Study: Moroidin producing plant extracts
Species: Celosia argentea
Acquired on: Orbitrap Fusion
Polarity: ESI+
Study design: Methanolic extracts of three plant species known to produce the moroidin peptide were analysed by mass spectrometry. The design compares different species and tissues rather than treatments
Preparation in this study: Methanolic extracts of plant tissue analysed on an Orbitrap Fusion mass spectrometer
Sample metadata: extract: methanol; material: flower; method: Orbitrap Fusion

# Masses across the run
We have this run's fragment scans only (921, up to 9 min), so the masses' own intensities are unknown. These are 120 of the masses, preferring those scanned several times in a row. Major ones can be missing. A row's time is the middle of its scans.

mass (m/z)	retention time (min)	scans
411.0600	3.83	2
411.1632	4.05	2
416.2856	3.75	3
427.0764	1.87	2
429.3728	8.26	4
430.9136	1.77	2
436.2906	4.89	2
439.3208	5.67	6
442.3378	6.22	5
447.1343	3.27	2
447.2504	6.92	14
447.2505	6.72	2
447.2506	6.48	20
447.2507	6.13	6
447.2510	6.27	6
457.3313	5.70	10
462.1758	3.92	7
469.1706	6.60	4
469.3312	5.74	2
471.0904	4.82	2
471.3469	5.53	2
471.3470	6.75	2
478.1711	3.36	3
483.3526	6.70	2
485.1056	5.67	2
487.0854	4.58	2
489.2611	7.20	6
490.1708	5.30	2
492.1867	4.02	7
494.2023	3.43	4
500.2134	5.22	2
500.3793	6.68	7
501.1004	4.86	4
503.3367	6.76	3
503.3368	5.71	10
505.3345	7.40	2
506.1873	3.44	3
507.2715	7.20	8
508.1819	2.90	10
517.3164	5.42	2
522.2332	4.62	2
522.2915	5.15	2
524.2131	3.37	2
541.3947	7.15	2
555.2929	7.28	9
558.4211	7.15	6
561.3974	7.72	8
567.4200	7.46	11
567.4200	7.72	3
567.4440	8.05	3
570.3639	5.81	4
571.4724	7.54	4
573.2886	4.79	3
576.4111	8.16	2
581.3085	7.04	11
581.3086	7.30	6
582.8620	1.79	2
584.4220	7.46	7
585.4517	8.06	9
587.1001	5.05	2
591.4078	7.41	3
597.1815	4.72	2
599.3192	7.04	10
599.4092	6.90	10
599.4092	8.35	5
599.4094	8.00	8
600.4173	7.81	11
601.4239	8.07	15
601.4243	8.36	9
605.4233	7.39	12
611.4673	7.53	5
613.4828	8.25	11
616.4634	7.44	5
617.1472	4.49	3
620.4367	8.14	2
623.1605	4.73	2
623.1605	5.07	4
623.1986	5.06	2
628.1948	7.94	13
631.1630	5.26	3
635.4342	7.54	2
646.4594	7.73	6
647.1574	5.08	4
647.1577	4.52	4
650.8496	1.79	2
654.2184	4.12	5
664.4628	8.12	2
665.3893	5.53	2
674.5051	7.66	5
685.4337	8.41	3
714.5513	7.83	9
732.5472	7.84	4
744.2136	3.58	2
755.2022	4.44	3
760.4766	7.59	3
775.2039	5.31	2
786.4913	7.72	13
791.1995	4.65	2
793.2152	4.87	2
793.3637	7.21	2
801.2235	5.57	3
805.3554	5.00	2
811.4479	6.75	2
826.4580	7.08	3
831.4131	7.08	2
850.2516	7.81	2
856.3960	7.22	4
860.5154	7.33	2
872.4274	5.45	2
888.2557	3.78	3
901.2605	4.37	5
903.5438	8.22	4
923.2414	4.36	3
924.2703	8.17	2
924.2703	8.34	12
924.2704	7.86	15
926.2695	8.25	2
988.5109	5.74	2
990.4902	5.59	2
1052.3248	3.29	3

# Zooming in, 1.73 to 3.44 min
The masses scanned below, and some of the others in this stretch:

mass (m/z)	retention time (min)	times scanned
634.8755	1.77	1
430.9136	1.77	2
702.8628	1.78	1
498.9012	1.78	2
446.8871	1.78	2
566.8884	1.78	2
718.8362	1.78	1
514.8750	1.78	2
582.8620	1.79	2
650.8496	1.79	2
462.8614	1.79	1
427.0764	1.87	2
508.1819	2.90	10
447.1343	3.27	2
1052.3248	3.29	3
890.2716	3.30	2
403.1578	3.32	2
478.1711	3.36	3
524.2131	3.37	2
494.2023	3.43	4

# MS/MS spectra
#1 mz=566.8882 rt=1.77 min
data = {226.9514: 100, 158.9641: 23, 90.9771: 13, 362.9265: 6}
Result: Likely salt cluster ion.

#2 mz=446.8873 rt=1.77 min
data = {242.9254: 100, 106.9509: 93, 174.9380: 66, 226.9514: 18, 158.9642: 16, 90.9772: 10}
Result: Likely inorganic or metal-containing ion.

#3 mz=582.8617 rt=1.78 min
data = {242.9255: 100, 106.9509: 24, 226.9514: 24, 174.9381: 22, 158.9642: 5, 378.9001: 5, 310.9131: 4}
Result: Likely inorganic or metal-containing ion.

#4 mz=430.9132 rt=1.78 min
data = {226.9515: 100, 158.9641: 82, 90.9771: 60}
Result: Likely salt cluster ion.

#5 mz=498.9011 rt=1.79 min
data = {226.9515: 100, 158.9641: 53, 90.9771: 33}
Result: Likely salt cluster ion.

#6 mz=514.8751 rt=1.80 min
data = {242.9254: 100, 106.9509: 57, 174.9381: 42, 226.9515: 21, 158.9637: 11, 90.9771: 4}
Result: Likely inorganic or metal-containing ion.

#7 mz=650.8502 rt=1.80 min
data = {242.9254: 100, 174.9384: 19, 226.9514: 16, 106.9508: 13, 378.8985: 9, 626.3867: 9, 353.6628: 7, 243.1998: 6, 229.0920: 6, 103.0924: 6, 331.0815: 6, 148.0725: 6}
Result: Likely inorganic or metal-containing ion.

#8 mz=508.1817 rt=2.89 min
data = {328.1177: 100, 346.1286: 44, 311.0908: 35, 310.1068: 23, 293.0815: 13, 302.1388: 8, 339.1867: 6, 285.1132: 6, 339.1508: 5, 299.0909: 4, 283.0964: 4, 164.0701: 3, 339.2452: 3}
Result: Likely formula C24H29NO11 ([M+H]+, ion C24H30NO11+).
Peaks: m/z 346.1286 C18H20NO6+ | m/z 328.1177 C18H18NO5+ | m/z 311.0908 C18H15O5+ | m/z 310.1068 C18H16NO4+ | m/z 302.1388 C17H20NO4+ | m/z 299.0909 C17H15O5+ | m/z 285.1132 C17H17O4+

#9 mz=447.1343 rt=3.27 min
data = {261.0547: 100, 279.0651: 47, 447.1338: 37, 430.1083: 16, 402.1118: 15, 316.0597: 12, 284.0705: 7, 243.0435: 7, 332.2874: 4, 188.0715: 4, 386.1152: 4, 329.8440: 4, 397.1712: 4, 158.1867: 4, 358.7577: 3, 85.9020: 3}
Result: Precursor loses NH3 to 430.1083. Tentative formulas, best first: C28H19N2O4+ 0.88; C20H23N4O6S+ 0.09. Under C28H19N2O4+: peaks explained: 430.1083 C28H16NO4+, 402.1118 C27H16NO3+, 316.0597 C19H10NO4+, 284.0705 C19H10NO2+, 279.0651 C17H11O4+, 261.0547 C17H9O3+, 188.0715 C11H10NO2+.

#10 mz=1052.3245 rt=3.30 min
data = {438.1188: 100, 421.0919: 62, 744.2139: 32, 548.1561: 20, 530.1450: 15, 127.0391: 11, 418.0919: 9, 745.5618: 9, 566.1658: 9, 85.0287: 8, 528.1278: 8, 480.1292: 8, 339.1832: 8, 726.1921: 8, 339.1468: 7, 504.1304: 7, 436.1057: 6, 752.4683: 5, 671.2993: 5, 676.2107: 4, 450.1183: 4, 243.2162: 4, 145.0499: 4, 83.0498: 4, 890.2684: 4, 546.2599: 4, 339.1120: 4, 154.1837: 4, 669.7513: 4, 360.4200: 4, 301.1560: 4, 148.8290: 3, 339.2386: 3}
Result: Small ions: 127.0391 C6H7O3+, 85.0287 C4H5O2+.

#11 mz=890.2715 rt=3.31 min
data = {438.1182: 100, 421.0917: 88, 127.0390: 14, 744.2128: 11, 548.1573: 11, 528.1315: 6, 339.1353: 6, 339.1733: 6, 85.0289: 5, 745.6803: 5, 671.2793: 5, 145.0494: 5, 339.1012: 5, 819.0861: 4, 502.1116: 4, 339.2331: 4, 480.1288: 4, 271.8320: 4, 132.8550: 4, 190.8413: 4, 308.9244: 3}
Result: Precursor loses C6H10O4 to 744.2128. Small ions: 127.0390 C6H7O3+, 85.0289 C4H5O2+.

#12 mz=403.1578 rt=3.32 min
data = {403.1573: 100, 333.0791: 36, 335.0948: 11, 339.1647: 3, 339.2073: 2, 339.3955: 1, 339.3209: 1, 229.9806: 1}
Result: Likely C=CC(C)(C)OC1OC(COC2OCC(O)(CO)C2O)C(O)C(O)C1O or a close isomer (C16H28O10, [M+Na]+).
Peaks: m/z 403.1573 C16H28NaO10+ precursor | m/z 339.1647 C14H27O9+ | m/z 335.0948 C11H20NaO10+ | m/z 333.0791 C11H18NaO10+
Ranked candidates for C16H28O10 [M+Na]+: C=CC(C)(C)OC1OC(COC2OCC(O)(CO)C2O)C(O)C(O)C1O, p=0.29 | something else, p=0.71

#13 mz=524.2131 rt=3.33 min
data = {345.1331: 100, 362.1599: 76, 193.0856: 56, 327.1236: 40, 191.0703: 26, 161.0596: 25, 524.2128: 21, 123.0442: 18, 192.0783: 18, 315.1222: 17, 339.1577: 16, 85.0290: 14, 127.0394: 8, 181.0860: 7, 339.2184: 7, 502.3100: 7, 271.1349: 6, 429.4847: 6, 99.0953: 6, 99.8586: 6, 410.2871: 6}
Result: Likely formula C25H33NO11 ([M+H]+, ion C25H34NO11+).
Peaks: m/z 524.2128 C25H34NO11+ precursor | m/z 362.1599 C19H24NO6+ | m/z 345.1331 C19H21O6+ | m/z 327.1236 C19H19O5+ | m/z 315.1222 C18H19O5+ | m/z 193.0856 C11H13O3+ | m/z 192.0783 C11H12O3+• | m/z 191.0703 C11H11O3+ | m/z 181.0860 C10H13O3+ | m/z 161.0596 C10H9O2+ | m/z 127.0394 C6H7O3+ | m/z 123.0442 C7H7O2+ | m/z 85.0290 C4H5O2+

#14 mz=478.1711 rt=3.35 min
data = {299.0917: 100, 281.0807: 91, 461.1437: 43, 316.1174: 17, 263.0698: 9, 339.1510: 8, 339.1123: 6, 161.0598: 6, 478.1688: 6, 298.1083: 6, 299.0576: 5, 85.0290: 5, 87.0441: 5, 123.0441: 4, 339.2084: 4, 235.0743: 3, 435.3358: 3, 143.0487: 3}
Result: Composition C23H28NO10+; not identified further.
Peaks: m/z 478.1688 C23H28NO10+ precursor | m/z 461.1437 C23H25O10+ | m/z 316.1174 C17H18NO5+ | m/z 299.0917 C17H15O5+ | m/z 298.1083 C17H16NO4+ | m/z 281.0807 C17H13O4+ | m/z 161.0598 C10H9O2+ | m/z 87.0441 C4H7O2+ | m/z 85.0290 C4H5O2+

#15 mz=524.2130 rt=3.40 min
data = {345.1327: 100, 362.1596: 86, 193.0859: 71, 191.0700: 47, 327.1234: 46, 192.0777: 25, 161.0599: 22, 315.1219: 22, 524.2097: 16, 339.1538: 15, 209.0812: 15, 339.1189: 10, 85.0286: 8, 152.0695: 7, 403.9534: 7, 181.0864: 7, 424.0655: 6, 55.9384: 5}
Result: Likely formula C25H33NO11 ([M+H]+, ion C25H34NO11+).
Peaks: m/z 524.2097 C25H34NO11+ precursor | m/z 362.1596 C19H24NO6+ | m/z 345.1327 C19H21O6+ | m/z 327.1234 C19H19O5+ | m/z 209.0812 C11H13O4+ | m/z 193.0859 C11H13O3+ | m/z 192.0777 C11H12O3+• | m/z 191.0700 C11H11O3+ | m/z 181.0864 C10H13O3+ | m/z 161.0599 C10H9O2+ | m/z 85.0286 C4H5O2+

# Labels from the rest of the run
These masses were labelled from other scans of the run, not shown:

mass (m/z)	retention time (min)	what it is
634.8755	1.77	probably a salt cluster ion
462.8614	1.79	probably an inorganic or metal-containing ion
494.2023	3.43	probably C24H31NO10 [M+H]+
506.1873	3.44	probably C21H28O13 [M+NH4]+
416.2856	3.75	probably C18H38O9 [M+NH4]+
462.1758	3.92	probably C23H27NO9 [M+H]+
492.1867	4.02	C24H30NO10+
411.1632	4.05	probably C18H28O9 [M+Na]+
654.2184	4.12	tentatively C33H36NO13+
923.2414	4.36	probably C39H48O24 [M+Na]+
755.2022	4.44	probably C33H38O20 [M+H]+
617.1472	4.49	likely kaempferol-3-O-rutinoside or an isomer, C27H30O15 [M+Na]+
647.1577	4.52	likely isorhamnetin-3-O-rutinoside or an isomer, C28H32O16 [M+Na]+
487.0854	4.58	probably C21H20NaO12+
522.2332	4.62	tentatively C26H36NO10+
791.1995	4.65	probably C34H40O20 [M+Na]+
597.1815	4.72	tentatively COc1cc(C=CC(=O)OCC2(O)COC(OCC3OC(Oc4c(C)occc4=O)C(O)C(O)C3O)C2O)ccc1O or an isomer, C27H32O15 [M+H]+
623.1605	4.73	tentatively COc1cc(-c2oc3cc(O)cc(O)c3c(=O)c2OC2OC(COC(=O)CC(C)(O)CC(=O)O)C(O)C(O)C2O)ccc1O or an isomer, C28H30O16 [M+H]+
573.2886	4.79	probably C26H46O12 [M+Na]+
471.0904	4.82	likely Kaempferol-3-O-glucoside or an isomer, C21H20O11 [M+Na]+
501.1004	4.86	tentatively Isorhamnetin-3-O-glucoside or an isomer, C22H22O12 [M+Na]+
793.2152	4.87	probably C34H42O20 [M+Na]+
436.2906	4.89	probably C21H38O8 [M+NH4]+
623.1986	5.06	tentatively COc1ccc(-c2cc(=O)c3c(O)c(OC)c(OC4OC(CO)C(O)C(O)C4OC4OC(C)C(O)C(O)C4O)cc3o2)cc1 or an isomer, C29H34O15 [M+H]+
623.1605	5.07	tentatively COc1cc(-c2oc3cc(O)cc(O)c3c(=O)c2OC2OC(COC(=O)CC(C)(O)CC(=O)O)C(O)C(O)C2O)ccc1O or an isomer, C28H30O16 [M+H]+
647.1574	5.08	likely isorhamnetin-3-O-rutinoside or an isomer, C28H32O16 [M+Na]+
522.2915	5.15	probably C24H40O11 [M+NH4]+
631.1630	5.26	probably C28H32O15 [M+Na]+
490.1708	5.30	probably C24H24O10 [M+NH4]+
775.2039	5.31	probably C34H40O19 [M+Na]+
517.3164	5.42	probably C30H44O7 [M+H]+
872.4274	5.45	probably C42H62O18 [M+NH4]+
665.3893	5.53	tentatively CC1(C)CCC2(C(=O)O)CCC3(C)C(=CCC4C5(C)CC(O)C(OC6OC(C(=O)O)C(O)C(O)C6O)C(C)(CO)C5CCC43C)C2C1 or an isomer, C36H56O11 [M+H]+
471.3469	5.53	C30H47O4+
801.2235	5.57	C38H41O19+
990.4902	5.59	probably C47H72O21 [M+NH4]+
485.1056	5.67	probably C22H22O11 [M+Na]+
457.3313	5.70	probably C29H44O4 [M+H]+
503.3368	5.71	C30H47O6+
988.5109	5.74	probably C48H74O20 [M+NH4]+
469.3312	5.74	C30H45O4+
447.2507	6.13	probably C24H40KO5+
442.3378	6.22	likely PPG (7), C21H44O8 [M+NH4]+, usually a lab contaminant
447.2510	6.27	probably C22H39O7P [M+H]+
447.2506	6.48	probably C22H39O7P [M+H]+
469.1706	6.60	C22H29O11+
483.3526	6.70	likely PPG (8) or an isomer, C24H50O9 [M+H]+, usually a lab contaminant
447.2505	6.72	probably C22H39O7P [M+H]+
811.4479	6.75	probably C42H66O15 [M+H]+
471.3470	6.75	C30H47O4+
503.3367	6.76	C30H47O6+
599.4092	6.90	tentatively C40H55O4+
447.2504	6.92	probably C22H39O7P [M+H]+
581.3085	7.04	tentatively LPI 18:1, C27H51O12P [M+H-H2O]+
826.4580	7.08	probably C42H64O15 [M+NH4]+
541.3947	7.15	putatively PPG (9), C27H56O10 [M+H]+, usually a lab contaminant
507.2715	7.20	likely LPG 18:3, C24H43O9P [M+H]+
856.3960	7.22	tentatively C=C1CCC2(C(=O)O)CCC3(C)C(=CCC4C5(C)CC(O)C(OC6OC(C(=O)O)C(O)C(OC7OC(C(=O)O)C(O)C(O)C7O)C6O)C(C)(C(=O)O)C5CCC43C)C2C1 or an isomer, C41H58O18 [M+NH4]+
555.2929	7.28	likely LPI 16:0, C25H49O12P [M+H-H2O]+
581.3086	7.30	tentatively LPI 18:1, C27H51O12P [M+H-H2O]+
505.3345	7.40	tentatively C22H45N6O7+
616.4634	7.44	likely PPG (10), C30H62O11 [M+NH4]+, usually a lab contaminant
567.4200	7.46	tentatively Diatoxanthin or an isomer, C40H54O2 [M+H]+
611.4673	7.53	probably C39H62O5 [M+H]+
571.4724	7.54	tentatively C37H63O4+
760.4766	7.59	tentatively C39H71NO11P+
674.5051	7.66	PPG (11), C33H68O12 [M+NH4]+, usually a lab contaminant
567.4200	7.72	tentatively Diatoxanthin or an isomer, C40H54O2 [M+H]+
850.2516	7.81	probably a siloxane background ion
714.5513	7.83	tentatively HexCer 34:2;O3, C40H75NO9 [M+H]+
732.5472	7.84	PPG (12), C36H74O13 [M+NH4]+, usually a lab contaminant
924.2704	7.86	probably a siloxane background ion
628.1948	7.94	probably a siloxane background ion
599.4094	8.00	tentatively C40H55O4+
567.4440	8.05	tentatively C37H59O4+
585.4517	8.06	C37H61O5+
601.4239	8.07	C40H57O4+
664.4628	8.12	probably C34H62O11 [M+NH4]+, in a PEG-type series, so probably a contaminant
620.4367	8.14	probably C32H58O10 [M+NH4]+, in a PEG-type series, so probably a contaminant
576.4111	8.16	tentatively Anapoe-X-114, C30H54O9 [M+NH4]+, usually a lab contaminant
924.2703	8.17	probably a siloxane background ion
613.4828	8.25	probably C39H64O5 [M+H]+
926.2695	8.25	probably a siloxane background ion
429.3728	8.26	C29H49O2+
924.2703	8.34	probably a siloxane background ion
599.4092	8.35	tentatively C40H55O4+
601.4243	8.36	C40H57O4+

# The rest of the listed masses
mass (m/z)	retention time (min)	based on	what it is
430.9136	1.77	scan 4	probably a salt cluster ion
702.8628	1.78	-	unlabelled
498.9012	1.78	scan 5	probably a salt cluster ion
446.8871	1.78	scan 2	probably an inorganic or metal-containing ion
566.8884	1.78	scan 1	probably a salt cluster ion
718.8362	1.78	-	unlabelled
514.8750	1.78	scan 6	probably an inorganic or metal-containing ion
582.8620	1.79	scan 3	probably an inorganic or metal-containing ion
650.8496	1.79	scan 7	probably an inorganic or metal-containing ion
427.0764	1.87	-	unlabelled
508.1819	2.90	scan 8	probably C24H29NO11 [M+H]+
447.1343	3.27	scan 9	unlabelled
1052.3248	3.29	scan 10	unlabelled
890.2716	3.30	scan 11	unlabelled
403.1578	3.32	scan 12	likely C=CC(C)(C)OC1OC(COC2OCC(O)(CO)C2O)C(O)C(O)C1O or an isomer, C16H28O10 [M+Na]+
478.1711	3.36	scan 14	C23H28NO10+
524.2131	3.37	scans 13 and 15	probably C25H33NO11 [M+H]+
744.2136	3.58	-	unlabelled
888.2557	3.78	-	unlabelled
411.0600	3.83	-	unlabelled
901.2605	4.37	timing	probably [M+H]+ of the molecule that gives 923.2414 (C39H48O24)
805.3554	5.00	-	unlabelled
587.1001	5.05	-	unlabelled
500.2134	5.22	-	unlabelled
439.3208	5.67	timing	probably [M+H-H2O]+ of the molecule that gives 457.3313 (C29H44O4)
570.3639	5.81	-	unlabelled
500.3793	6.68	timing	probably [M+NH4]+ of the molecule that gives 483.3526 (likely PPG (8) or an isomer), usually a lab contaminant
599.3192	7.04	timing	probably [M+H]+ of the molecule that gives 581.3085 (tentatively LPI 18:1)
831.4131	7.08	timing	probably [M+Na]+ of the molecule that gives 826.4580 (C42H64O15)
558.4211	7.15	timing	probably [M+NH4]+ of the molecule that gives 541.3947 (putatively PPG (9)), usually a lab contaminant
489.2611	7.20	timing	probably [M+H-H2O]+ of the molecule that gives 507.2715 (likely LPG 18:3)
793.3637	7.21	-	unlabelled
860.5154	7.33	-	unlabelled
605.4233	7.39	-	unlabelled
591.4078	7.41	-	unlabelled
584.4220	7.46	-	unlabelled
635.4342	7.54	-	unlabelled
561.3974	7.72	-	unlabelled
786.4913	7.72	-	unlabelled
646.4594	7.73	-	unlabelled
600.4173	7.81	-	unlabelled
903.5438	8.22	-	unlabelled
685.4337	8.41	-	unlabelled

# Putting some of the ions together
- At 4.36 min, 2 masses probably come from one molecule, C39H48O24: 923.2414 [M+Na]+ and 901.2605 [M+H]+.
- At 5.70 min, 2 masses probably come from one molecule, C29H44O4: 457.3313 [M+H]+ and 439.3208 [M+H-H2O]+.
- At 6.70 min, 2 masses probably come from one molecule, likely PPG (8) or an isomer (C24H50O9), usually a lab contaminant: 483.3526 [M+H]+ and 500.3793 [M+NH4]+.
- At 7.04 min, 2 masses probably come from one molecule, tentatively LPI 18:1 (C27H51O12P): 581.3085 [M+H-H2O]+ and 599.3192 [M+H]+.
- At 7.08 min, 2 masses probably come from one molecule, C42H64O15: 826.4580 [M+NH4]+ and 831.4131 [M+Na]+.
- At 7.15 min, 2 masses probably come from one molecule, putatively PPG (9) (C27H56O10), usually a lab contaminant: 541.3947 [M+H]+ and 558.4211 [M+NH4]+.
- At 7.20 min, 2 masses probably come from one molecule, likely LPG 18:3 (C24H43O9P): 507.2715 [M+H]+ and 489.2611 [M+H-H2O]+.